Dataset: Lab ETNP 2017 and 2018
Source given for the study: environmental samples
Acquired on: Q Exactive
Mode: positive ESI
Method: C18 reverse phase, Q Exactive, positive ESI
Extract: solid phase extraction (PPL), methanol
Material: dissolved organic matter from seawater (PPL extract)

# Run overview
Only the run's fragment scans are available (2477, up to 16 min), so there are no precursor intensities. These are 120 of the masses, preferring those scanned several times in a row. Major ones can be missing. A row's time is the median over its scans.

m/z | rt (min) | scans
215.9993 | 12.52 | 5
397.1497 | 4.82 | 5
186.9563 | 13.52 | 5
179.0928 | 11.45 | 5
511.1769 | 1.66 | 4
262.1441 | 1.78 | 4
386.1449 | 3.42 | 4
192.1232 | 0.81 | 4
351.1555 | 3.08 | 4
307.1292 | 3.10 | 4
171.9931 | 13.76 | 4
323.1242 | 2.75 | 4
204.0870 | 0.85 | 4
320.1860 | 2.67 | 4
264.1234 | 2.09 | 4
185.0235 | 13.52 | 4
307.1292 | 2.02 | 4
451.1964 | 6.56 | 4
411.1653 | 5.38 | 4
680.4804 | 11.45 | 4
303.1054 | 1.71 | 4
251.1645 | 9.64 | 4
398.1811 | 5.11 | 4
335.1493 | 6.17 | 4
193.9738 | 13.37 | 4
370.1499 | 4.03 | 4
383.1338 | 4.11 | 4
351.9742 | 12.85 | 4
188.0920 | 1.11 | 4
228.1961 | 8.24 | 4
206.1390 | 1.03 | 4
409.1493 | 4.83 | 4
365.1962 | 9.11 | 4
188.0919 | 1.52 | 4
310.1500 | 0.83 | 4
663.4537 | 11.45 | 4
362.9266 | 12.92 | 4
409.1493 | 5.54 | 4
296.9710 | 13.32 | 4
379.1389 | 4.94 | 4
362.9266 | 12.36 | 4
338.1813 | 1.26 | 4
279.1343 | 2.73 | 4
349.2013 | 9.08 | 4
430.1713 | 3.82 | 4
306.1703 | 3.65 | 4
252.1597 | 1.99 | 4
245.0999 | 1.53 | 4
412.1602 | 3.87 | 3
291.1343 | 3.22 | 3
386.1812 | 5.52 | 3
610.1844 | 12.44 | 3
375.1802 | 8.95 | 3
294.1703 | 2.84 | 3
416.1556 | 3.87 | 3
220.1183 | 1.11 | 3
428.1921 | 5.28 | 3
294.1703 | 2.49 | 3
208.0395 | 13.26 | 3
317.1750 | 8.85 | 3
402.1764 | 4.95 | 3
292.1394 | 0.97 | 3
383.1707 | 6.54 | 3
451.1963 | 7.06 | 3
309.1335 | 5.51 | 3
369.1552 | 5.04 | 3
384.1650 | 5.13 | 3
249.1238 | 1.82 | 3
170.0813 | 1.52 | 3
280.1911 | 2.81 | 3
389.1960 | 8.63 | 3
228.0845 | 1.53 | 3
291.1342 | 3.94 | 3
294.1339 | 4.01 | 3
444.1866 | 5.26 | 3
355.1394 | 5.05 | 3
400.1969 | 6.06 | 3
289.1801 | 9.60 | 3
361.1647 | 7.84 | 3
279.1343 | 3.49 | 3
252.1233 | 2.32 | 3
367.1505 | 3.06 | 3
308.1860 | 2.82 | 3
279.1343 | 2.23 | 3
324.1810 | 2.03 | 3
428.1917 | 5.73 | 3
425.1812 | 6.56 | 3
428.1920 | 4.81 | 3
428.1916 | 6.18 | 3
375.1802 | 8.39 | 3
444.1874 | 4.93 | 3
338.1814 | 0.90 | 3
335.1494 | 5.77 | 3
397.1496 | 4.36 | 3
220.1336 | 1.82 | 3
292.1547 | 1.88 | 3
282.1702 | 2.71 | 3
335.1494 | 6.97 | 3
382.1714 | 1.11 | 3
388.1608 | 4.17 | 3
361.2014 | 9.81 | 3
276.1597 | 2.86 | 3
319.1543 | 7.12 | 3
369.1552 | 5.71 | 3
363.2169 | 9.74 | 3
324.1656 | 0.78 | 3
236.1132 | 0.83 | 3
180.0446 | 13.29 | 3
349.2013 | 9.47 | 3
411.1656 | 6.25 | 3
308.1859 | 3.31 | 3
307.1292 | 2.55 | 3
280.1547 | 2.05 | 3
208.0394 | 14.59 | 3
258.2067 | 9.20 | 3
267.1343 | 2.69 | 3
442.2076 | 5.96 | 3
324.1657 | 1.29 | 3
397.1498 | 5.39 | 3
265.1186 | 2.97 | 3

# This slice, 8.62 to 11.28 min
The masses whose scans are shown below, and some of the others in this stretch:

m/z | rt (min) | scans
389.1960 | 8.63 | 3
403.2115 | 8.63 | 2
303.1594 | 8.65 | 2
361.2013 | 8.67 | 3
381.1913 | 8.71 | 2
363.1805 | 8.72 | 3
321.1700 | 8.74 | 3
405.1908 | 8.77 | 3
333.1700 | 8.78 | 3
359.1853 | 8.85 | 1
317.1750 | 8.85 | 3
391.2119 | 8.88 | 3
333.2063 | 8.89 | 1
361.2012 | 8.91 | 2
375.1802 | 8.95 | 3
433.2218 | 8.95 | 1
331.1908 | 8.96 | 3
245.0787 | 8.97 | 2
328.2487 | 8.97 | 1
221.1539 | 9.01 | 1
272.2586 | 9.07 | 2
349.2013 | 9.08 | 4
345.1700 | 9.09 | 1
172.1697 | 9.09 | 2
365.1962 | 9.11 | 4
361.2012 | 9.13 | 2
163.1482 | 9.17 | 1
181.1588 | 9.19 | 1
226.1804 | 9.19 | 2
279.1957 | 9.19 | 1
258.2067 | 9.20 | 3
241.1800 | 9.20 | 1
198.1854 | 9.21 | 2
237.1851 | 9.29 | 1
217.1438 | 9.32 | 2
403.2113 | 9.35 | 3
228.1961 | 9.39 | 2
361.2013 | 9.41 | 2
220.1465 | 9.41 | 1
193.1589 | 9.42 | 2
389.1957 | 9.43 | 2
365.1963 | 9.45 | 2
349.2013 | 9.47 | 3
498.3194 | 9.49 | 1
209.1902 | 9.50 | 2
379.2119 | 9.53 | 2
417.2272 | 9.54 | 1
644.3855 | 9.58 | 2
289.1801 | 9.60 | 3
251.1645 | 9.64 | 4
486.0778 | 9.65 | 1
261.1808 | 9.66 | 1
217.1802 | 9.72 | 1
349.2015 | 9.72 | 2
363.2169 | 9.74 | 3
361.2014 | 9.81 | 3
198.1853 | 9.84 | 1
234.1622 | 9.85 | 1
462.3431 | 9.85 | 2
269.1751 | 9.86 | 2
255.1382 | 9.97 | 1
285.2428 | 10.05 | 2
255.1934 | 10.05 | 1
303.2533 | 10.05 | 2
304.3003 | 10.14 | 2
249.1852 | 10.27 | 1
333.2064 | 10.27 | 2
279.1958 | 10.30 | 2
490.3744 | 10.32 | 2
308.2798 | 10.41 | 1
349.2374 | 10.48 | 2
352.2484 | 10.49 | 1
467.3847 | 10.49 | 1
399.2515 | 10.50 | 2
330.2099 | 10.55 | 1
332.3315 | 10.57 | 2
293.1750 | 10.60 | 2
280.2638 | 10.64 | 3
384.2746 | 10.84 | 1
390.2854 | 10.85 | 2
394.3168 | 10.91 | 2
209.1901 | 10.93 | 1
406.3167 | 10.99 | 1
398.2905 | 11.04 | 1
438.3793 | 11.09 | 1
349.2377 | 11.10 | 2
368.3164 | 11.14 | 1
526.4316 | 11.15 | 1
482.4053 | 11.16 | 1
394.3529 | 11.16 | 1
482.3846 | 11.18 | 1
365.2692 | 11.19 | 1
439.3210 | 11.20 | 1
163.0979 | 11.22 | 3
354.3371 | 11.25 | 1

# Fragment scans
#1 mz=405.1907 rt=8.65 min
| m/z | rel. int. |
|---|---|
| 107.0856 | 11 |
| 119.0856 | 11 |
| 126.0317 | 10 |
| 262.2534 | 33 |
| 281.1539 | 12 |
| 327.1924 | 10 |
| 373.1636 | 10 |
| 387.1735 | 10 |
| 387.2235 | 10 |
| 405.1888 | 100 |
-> Mass differences fit CH4O to 373.1636. Small ions: 119.0856 C9H11+, 107.0856 C8H11+.

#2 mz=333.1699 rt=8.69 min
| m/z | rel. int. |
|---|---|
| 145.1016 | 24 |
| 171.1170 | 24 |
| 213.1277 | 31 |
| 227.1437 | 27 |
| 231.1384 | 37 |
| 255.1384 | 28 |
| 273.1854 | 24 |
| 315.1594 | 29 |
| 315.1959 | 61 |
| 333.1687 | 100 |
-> Composition C19H25O5+; not identified further. A better scan would help confirm this. Estimated probability 0.95.
Peaks:
  145.1016 C11H13+
  171.1170 C13H15+
  213.1277 C15H17O+
  227.1437 C16H19O+
  231.1384 C15H19O2+
  255.1384 C17H19O2+
  315.1594 C19H23O4+
  333.1687 C19H25O5+ (precursor)

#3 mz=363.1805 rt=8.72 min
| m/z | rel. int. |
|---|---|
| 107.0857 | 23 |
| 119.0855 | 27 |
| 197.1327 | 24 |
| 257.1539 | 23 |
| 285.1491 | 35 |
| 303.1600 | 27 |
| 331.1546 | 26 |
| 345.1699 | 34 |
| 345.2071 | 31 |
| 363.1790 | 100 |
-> Likely formula C20H26O6 ([M+H]+, ion C20H27O6+). Estimated probability 0.72.
Peaks:
  107.0857 C8H11+
  119.0855 C9H11+
  197.1327 C15H17+
  257.1539 C17H21O2+
  285.1491 C18H21O3+
  303.1600 C18H23O4+
  331.1546 C19H23O5+
  345.1699 C20H25O5+
  363.1790 C20H27O6+ (precursor)

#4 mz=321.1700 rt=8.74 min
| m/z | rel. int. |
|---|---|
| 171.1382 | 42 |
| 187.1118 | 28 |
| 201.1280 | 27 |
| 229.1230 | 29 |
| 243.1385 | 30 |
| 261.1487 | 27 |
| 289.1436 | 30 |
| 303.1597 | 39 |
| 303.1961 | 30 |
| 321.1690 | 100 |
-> Likely formula C18H24O5 ([M+H]+, ion C18H25O5+). Estimated probability 0.82.
Peaks:
  171.1382 C10H19O2+
  187.1118 C13H15O+
  201.1280 C14H17O+
  229.1230 C15H17O2+
  243.1385 C16H19O2+
  261.1487 C16H21O3+
  289.1436 C17H21O4+
  303.1597 C18H23O4+
  321.1690 C18H25O5+ (precursor)

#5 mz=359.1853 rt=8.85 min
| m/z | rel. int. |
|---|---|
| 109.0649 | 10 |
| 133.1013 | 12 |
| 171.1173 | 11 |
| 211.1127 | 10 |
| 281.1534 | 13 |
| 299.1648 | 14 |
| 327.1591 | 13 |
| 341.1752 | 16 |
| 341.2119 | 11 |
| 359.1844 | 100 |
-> Composition C21H27O5+; not identified further. Estimated probability 1.00.
Peaks:
  109.0649 C7H9O+
  133.1013 C10H13+
  171.1173 C13H15+
  211.1127 C15H15O+
  281.1534 C19H21O2+
  299.1648 C19H23O3+
  327.1591 C20H23O4+
  341.1752 C21H25O4+
  359.1844 C21H27O5+ (precursor)

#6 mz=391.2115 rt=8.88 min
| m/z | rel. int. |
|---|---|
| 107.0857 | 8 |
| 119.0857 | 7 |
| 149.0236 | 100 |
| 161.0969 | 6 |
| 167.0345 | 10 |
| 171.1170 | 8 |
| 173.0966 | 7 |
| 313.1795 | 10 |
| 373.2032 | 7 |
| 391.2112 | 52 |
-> Composition C22H31O6+; not identified further. Estimated probability 1.00.
Peaks:
  107.0857 C8H11+
  119.0857 C9H11+
  149.0236 C8H5O3+
  161.0969 C11H13O+
  167.0345 C8H7O4+
  171.1170 C13H15+
  173.0966 C12H13O+
  313.1795 C20H25O3+
  391.2112 C22H31O6+ (precursor)

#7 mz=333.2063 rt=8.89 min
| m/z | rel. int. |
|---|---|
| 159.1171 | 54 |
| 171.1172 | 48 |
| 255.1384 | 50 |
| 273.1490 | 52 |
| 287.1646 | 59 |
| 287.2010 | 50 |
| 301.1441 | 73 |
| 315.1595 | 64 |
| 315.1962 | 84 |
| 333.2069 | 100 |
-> Composition C20H29O4+; not identified further. Estimated probability 0.99.
Peaks:
  159.1171 C12H15+
  171.1172 C13H15+
  255.1384 C17H19O2+
  273.1490 C17H21O3+
  287.1646 C18H23O3+
  287.2010 C19H27O2+
  315.1962 C20H27O3+
  333.2069 C20H29O4+ (precursor)

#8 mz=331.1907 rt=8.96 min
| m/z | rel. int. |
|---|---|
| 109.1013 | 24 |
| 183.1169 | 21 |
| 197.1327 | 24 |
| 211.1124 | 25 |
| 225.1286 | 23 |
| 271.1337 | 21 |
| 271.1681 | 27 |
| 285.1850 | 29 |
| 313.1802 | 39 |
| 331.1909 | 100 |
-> Composition C20H27O4+; not identified further. Estimated probability 1.00.
Peaks:
  109.1013 C8H13+
  183.1169 C14H15+
  197.1327 C15H17+
  211.1124 C15H15O+
  225.1286 C16H17O+
  271.1337 C17H19O3+
  285.1850 C19H25O2+
  313.1802 C20H25O3+
  331.1909 C20H27O4+ (precursor)

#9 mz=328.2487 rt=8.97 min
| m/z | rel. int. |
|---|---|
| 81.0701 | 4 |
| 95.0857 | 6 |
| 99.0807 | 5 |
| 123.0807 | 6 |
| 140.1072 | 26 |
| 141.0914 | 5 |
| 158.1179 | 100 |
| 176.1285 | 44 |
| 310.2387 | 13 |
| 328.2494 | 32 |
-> Level 3: C18H33NO4 | [M+H]+ | CC(C)CC1NC(=O)CCCCCCCC(C)OC(=O)CC1O or isomer.
Peaks:
  123.0807 C8H11O+
  140.1072 C8H14NO+
  158.1179 C8H16NO2+
  176.1285 C8H18NO3+
  310.2387 C18H32NO3+
  328.2494 C18H34NO4+ (precursor)

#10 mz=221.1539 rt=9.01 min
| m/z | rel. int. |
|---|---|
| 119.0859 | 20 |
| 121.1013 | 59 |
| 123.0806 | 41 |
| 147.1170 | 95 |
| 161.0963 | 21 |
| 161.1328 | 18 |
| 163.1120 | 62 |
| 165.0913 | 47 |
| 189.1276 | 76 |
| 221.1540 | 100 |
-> Composition C14H21O2+; not identified further. Estimated probability 1.00.
Peaks:
  119.0859 C9H11+
  121.1013 C9H13+
  123.0806 C8H11O+
  147.1170 C11H15+
  161.0963 C11H13O+
  161.1328 C12H17+
  163.1120 C11H15O+
  165.0913 C10H13O2+
  189.1276 C13H17O+
  221.1540 C14H21O2+ (precursor)

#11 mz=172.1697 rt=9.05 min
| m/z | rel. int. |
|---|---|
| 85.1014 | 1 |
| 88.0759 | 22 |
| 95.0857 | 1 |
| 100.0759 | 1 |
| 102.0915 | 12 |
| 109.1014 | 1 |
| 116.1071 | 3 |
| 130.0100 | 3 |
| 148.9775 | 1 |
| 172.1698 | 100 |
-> Likely formula C10H21NO ([M+H]+, ion C10H22NO+). Estimated probability 0.99.
Ranked candidates for C10H21NO [M+H]+:
  Decanamide, CCCCCCCCCC(N)=O, p=0.20
  other, p=0.80
Peaks:
  88.0759 C4H10NO+
  100.0759 C5H10NO+
  102.0915 C5H12NO+
  109.1014 C8H13+
  116.1071 C6H14NO+
  172.1698 C10H22NO+ (precursor)

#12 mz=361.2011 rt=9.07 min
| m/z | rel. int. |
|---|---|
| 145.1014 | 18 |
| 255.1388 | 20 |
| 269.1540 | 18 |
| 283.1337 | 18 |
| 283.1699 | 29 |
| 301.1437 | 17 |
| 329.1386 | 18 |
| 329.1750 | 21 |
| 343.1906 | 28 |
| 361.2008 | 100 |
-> Composition C21H29O5+; not identified further. Estimated probability 1.00.
Peaks:
  145.1014 C11H13+
  255.1388 C17H19O2+
  269.1540 C18H21O2+
  283.1337 C18H19O3+
  283.1699 C19H23O2+
  301.1437 C18H21O4+
  329.1750 C20H25O4+
  343.1906 C21H27O4+
  361.2008 C21H29O5+ (precursor)

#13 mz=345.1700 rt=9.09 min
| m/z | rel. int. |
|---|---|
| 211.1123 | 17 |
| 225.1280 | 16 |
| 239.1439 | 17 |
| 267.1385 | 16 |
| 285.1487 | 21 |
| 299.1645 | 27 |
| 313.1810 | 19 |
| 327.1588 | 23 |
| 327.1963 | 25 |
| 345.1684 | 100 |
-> Composition C20H25O5+; not identified further. Estimated probability 1.00.
Peaks:
  211.1123 C15H15O+
  225.1280 C16H17O+
  239.1439 C17H19O+
  267.1385 C18H19O2+
  285.1487 C18H21O3+
  299.1645 C19H23O3+
  327.1588 C20H23O4+
  345.1684 C20H25O5+ (precursor)

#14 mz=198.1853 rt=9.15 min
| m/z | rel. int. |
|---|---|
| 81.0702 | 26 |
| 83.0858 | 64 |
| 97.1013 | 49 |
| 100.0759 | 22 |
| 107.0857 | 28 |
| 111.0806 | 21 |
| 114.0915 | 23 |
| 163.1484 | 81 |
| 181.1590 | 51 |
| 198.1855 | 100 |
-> Composition C12H24NO+; not identified further. Estimated probability 1.00.
Peaks:
  81.0702 C6H9+
  83.0858 C6H11+
  97.1013 C7H13+
  100.0759 C5H10NO+
  107.0857 C8H11+
  111.0806 C7H11O+
  114.0915 C6H12NO+
  163.1484 C12H19+
  181.1590 C12H21O+
  198.1855 C12H24NO+ (precursor)

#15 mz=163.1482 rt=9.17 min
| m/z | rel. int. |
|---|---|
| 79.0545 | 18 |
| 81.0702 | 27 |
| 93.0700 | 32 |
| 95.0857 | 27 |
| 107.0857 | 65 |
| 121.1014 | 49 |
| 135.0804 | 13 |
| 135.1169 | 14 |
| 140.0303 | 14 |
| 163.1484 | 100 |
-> Composition C12H19+; not identified further. Possibly formed in the source. Estimated probability 1.00.
Peaks:
  79.0545 C6H7+
  81.0702 C6H9+
  93.0700 C7H9+
  95.0857 C7H11+
  107.0857 C8H11+
  121.1014 C9H13+
  135.1169 C10H15+
  163.1484 C12H19+ (precursor)

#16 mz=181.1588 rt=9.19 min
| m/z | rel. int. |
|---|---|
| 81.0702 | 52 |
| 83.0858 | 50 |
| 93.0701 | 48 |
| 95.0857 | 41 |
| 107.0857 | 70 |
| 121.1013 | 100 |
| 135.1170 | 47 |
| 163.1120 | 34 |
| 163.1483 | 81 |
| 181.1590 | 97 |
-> Composition C12H21O+; not identified further. Estimated probability 1.00.
Peaks:
  81.0702 C6H9+
  83.0858 C6H11+
  93.0701 C7H9+
  95.0857 C7H11+
  107.0857 C8H11+
  121.1013 C9H13+
  135.1170 C10H15+
  163.1483 C12H19+
  181.1590 C12H21O+ (precursor)

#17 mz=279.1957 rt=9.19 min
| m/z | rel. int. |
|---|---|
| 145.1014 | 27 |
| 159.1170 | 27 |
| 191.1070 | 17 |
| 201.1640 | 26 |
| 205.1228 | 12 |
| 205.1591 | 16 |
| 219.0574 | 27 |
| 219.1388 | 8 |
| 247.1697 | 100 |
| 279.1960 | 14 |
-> Composition C17H27O3+; not identified further. Estimated probability 1.00.
Peaks:
  145.1014 C11H13+
  159.1170 C12H15+
  191.1070 C12H15O2+
  201.1640 C15H21+
  205.1228 C13H17O2+
  205.1591 C14H21O+
  219.1388 C14H19O2+
  247.1697 C16H23O2+
  279.1960 C17H27O3+ (precursor)

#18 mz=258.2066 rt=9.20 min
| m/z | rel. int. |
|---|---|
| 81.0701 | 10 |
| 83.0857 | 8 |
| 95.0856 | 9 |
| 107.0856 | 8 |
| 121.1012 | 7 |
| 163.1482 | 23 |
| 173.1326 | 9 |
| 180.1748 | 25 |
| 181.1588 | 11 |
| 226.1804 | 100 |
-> Composition C14H28NO3+; not identified further. Estimated probability 1.00. Class: Fatty Acyls.
Peaks:
  81.0701 C6H9+
  83.0857 C6H11+
  95.0856 C7H11+
  107.0856 C8H11+
  121.1012 C9H13+
  163.1482 C12H19+
  173.1326 C13H17+
  180.1748 C12H22N+
  181.1588 C12H21O+
  226.1804 C13H24NO2+

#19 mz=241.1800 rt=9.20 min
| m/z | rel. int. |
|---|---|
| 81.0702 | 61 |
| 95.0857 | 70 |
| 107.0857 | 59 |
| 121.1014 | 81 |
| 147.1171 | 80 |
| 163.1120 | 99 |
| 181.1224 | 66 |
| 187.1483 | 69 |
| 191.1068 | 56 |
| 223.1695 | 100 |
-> Likely formula C14H24O3 ([M+H]+, ion C14H25O3+). Estimated probability 0.76.
Peaks:
  81.0702 C6H9+
  95.0857 C7H11+
  107.0857 C8H11+
  121.1014 C9H13+
  147.1171 C11H15+
  163.1120 C11H15O+
  181.1224 C11H17O2+
  187.1483 C14H19+
  223.1695 C14H23O2+

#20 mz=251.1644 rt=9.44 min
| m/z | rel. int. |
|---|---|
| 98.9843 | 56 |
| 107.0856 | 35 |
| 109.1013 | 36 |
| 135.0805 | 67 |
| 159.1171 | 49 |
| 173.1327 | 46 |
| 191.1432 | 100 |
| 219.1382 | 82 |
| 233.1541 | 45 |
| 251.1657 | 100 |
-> Level 3: related to the [M+H]+ ion of a known compound, CC(C(=O)O)=C1CCC2(C)CCC(=O)C(C)C2C1=O, with +H2 -O (-13.9793 Da). So [M+H]+ of C15H22O3. The formula is firmer than the structure.
Peaks:
  107.0856 C8H11+
  109.1013 C8H13+
  135.0805 C9H11O+
  159.1171 C12H15+
  173.1327 C13H17+
  191.1432 C13H19O+
  219.1382 C14H19O2+
  233.1541 C15H21O2+
  251.1657 C15H23O3+ (precursor)

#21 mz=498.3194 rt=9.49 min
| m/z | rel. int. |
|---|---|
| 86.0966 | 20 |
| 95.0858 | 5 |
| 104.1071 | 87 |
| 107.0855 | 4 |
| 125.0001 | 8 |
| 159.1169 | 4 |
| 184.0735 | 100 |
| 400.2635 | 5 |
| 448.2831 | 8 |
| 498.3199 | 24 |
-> Likely formula C23H48NO8P ([M+H]+, ion C23H49NO8P+). Estimated probability 0.96. Class: Glycerophospholipids.
Peaks:
  86.0966 C5H12N+
  95.0858 C7H11+
  104.1071 C5H14NO+
  107.0855 C8H11+
  125.0001 C2H6O4P+
  184.0735 C5H15NO4P+
  448.2831 C22H43NO6P+
  498.3199 C23H49NO8P+ (precursor)

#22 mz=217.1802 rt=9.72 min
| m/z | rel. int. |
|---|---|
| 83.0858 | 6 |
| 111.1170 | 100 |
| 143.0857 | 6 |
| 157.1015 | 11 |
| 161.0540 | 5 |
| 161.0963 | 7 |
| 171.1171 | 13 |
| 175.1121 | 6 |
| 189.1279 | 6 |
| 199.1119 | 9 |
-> Likely formula C12H24O3 ([M+H]+, ion C12H25O3+). Estimated probability 0.98.
Peaks:
  83.0858 C6H11+
  111.1170 C8H15+

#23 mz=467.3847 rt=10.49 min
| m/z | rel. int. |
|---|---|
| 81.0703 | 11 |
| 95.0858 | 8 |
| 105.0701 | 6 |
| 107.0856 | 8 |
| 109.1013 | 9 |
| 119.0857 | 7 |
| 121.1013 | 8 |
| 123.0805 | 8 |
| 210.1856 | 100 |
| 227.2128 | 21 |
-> Composition C27H51N2O4+; not identified further. Estimated probability 0.98.
Peaks:
  81.0703 C6H9+
  95.0858 C7H11+
  105.0701 C8H9+
  107.0856 C8H11+
  109.1013 C8H13+
  119.0857 C9H11+
  121.1013 C9H13+
  123.0805 C8H11O+
  210.1856 C13H24NO+
  227.2128 C13H27N2O+

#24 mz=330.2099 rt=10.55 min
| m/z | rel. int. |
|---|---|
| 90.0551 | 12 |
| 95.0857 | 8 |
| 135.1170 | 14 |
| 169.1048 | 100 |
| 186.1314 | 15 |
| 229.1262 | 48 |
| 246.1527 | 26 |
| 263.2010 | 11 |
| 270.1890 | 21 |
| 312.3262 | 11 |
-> Likely formula C17H31NO3S ([M+H]+, ion C17H32NO3S+). Estimated probability 0.92.
Peaks:
  90.0551 C3H8NO2+
  95.0857 C7H11+
  135.1170 C10H15+
  169.1048 C10H17S+
  186.1314 C10H20NS+
  229.1262 C12H21O2S+
  246.1527 C12H24NO2S+
  263.2010 C17H27O2+
  270.1890 C15H28NOS+

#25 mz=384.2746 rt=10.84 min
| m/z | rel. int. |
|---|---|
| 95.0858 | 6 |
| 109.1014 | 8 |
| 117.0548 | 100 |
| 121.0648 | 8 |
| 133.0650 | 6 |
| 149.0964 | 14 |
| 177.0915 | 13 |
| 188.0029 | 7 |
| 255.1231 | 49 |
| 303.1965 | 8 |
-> Likely formula C21H34O5 ([M+NH4]+, ion C21H38NO5+). Estimated probability 0.94. Class: Benzene and substituted derivatives.
Ranked candidates for C21H34O5 [M+NH4]+:
  COC(=O)COCCOCCOc1ccc(C(C)(C)CC(C)(C)C)cc1 (in silico), p=0.17
  other, p=0.83
Peaks:
  95.0858 C7H11+
  109.1014 C8H13+
  117.0548 C5H9O3+
  121.0648 C8H9O+
  133.0650 C9H9O+
  149.0964 C10H13O+
  177.0915 C11H13O2+
  255.1231 C13H19O5+
  303.1965 C19H27O3+

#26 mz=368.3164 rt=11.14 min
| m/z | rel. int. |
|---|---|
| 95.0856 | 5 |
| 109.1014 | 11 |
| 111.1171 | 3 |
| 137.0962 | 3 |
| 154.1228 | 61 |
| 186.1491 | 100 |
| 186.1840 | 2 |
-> Likely formula C22H41NO3 ([M+H]+, ion C22H42NO3+). Estimated probability 0.98.
Peaks:
  95.0856 C7H11+
  109.1014 C8H13+
  154.1228 C9H16NO+
  186.1491 C10H20NO2+

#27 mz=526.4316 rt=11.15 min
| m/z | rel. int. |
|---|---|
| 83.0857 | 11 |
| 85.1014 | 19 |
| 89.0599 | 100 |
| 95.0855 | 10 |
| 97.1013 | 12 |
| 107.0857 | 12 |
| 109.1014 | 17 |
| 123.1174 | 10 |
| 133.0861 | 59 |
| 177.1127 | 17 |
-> Likely formula C27H56O8 ([M+NH4]+, ion C27H60NO8+). Estimated probability 0.94. Class: Organooxygen compounds.
Ranked candidates for C27H56O8 [M+NH4]+:
  CCCCCCCCCCCCCOCCOCCOCCOCCOCCOCCOCCO, p=0.11
  CC(C)CCCCCCCCCCOCCOCCOCCOCCOCCOCCOCCO, p=0.05
  other, p=0.84
Peaks:
  83.0857 C6H11+
  85.1014 C6H13+
  95.0855 C7H11+
  97.1013 C7H13+
  107.0857 C8H11+
  109.1014 C8H13+
  123.1174 C9H15+

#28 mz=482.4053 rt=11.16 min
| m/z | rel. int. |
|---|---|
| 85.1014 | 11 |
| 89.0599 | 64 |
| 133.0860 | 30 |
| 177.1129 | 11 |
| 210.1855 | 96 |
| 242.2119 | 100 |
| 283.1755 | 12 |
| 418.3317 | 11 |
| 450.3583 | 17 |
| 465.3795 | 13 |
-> Composition C25H56NO7+; not identified further. Estimated probability 1.00. Class: Organooxygen compounds.
Peaks:
  85.1014 C6H13+
  210.1855 C13H24NO+
  242.2119 C14H28NO2+
  283.1755 C12H27O7+
  465.3795 C25H53O7+

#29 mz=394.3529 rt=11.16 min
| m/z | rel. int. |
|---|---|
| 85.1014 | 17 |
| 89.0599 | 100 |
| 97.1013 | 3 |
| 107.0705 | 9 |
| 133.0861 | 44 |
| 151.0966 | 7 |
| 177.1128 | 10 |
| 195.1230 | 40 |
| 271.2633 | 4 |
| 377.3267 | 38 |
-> Likely formula C21H44O5 ([M+NH4]+, ion C21H48NO5+). Estimated probability 0.94.
Ranked candidates for C21H44O5 [M+NH4]+:
  2-[2-[2-(2-tridecoxyethoxy)ethoxy]ethoxy]ethanol, CCCCCCCCCCCCCOCCOCCOCCOCCO, p=0.13
  2-[2-[2-(2-tridecan-7-yloxyethoxy)ethoxy]ethoxy]ethanol, CCCCCCC(CCCCCC)OCCOCCOCCOCCO, p=0.06
  CCCCCCCCCCCC(C)OCCOCCOCCOCCO (in silico), p=0.04
  other, p=0.77
Peaks:
  85.1014 C6H13+
  107.0705 C4H11O3+
  151.0966 C6H15O4+
  195.1230 C8H19O5+
  377.3267 C21H45O5+

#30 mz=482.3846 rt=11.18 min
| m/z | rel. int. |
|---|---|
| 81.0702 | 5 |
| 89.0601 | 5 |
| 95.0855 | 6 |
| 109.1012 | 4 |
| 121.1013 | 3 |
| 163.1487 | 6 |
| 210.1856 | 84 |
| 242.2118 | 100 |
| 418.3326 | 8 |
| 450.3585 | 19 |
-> Composition C28H52NO5+; not identified further. Estimated probability 0.98.
Peaks:
  81.0702 C6H9+
  95.0855 C7H11+
  109.1012 C8H13+
  163.1487 C12H19+
  210.1856 C13H24NO+
  242.2118 C14H28NO2+
  418.3326 C26H44NO3+
  450.3585 C27H48NO4+

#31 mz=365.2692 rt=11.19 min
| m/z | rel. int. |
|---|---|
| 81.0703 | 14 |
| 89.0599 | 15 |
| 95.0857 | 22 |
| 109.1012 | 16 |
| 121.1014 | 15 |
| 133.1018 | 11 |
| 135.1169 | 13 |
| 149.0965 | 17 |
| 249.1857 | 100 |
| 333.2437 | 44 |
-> Composition C22H37O4+; not identified further. Estimated probability 0.97.
Peaks:
  81.0703 C6H9+
  95.0857 C7H11+
  109.1012 C8H13+
  121.1014 C9H13+
  133.1018 C10H13+
  135.1169 C10H15+
  149.0965 C10H13O+
  249.1857 C16H25O2+
  333.2437 C21H33O3+

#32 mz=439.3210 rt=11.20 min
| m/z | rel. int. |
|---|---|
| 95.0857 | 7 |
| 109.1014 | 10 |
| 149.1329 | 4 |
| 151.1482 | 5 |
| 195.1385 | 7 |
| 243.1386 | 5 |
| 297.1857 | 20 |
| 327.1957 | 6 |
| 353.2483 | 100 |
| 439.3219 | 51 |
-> Composition C29H43O3+; not identified further. Estimated probability 0.97.
Peaks:
  95.0857 C7H11+
  109.1014 C8H13+
  149.1329 C11H17+
  151.1482 C11H19+
  195.1385 C12H19O2+
  243.1386 C16H19O2+
  297.1857 C20H25O2+
  327.1957 C21H27O3+
  353.2483 C24H33O2+
  439.3219 C29H43O3+ (precursor)

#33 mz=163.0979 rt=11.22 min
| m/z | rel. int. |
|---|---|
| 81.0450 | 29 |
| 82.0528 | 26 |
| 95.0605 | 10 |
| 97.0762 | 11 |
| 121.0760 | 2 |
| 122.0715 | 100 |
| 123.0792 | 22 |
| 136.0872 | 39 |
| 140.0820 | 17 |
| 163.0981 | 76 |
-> Composition C8H11N4+; not identified further. Estimated probability 1.00.
Peaks:
  81.0450 C4H5N2+
  95.0605 C5H7N2+
  97.0762 C5H9N2+
  122.0715 C6H8N3+
  123.0792 C6H9N3+•
  136.0872 C7H10N3+
  163.0981 C8H11N4+ (precursor)

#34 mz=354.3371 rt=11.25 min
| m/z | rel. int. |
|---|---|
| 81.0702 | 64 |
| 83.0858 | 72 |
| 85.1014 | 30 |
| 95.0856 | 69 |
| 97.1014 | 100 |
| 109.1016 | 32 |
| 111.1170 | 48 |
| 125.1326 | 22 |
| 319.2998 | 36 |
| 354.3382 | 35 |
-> Composition C22H44NO2+; not identified further. Estimated probability 0.96.
Peaks:
  81.0702 C6H9+
  83.0858 C6H11+
  85.1014 C6H13+
  95.0856 C7H11+
  97.1014 C7H13+
  109.1016 C8H13+
  111.1170 C8H15+
  125.1326 C9H17+
  319.2998 C22H39O+
  354.3382 C22H44NO2+ (precursor)

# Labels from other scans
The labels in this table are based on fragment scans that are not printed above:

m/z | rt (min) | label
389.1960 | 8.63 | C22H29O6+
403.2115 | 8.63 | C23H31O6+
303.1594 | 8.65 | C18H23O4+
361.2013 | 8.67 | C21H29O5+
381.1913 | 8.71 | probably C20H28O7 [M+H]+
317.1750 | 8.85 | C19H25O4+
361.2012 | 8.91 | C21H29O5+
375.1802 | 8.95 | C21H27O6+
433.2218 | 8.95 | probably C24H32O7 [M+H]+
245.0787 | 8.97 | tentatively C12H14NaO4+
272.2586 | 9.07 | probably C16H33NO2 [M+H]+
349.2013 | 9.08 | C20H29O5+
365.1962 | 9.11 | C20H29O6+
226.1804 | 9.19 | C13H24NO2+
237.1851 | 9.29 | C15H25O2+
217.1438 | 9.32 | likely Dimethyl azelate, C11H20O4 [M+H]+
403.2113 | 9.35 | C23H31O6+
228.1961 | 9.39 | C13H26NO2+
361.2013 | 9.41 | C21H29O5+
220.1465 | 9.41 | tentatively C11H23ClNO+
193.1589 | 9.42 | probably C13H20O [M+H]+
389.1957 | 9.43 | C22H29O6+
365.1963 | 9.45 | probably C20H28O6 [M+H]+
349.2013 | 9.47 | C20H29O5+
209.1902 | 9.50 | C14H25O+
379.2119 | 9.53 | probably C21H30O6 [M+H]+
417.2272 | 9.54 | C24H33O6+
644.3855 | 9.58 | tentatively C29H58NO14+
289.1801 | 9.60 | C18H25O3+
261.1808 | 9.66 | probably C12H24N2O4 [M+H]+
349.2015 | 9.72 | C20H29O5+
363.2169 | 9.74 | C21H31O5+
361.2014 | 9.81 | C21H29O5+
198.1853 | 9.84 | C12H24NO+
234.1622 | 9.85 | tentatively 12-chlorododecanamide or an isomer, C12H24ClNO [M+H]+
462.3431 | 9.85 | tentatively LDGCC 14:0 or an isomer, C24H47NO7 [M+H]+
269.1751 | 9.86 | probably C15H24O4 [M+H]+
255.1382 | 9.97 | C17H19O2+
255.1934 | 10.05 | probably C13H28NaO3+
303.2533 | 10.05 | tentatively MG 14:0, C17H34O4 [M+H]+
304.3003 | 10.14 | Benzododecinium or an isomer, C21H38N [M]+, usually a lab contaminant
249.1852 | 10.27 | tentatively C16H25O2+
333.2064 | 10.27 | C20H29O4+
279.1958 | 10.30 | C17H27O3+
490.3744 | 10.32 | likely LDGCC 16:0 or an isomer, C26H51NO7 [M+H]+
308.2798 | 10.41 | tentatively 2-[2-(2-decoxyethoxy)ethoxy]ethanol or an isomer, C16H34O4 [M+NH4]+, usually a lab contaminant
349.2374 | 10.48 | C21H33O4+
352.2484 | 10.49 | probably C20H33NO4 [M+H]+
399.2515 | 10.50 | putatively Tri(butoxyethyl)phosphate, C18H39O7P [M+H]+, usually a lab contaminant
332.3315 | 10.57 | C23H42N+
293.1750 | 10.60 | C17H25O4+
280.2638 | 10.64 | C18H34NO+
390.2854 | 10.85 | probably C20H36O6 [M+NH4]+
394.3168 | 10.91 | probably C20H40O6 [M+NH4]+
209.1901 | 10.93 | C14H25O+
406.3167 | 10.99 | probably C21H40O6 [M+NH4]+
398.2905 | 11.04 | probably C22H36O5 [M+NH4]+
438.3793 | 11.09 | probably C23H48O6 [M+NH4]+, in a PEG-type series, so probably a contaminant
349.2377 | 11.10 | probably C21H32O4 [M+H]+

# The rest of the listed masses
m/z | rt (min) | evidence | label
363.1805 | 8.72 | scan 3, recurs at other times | probably C20H26O6 [M+H]+ (perhaps background, or a peak's tail)
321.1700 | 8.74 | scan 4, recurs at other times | probably C18H24O5 [M+H]+ (perhaps background, or a peak's tail)
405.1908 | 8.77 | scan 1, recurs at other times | no label (perhaps background, or a peak's tail)
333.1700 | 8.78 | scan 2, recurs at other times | probably C19H25O5+ (perhaps background, or a peak's tail)
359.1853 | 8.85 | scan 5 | C21H27O5+
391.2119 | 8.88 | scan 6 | C22H31O6+
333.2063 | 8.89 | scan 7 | C20H29O4+
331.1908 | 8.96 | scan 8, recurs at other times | C20H27O4+ (perhaps background, or a peak's tail)
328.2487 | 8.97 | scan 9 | tentatively CC(C)CC1NC(=O)CCCCCCCC(C)OC(=O)CC1O or an isomer, C18H33NO4 [M+H]+
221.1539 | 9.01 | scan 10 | C14H21O2+
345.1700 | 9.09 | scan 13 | C20H25O5+
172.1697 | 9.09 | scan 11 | probably C10H21NO [M+H]+
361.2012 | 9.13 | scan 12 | C21H29O5+
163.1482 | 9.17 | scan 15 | C12H19+
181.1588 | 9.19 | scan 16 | C12H21O+
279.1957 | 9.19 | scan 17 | C17H27O3+
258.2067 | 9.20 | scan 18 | C14H28NO3+
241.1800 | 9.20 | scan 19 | probably C14H24O3 [M+H]+
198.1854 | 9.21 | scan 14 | C12H24NO+
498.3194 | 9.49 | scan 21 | probably C23H48NO8P [M+H]+
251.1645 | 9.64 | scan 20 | probably C15H22O3 [M+H]+
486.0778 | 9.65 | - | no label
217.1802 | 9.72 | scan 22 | probably C12H24O3 [M+H]+
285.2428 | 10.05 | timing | probably [M+H-H2O]+ of the molecule that gives 303.2533 (tentatively MG 14:0)
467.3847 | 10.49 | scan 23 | C27H51N2O4+
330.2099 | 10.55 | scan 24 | probably C17H31NO3S [M+H]+
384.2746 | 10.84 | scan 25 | probably C21H34O5 [M+NH4]+
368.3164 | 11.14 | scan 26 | probably C22H41NO3 [M+H]+
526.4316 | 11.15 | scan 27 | probably C27H56O8 [M+NH4]+, in a PEG-type series, so probably a contaminant
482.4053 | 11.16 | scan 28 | C25H56NO7+, in a PEG-type series, so probably a contaminant
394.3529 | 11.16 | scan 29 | probably C21H44O5 [M+NH4]+, in a PEG-type series, so probably a contaminant
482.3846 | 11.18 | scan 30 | C28H52NO5+
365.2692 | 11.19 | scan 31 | C22H37O4+
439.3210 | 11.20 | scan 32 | C29H43O3+
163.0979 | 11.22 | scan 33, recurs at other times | C8H11N4+ (perhaps background, or a peak's tail)
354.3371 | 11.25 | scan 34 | C22H44NO2+

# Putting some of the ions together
- At 10.05 min, 2 masses probably come from one molecule, tentatively MG 14:0 (C17H34O4): 303.2533 [M+H]+ and 285.2428 [M+H-H2O]+.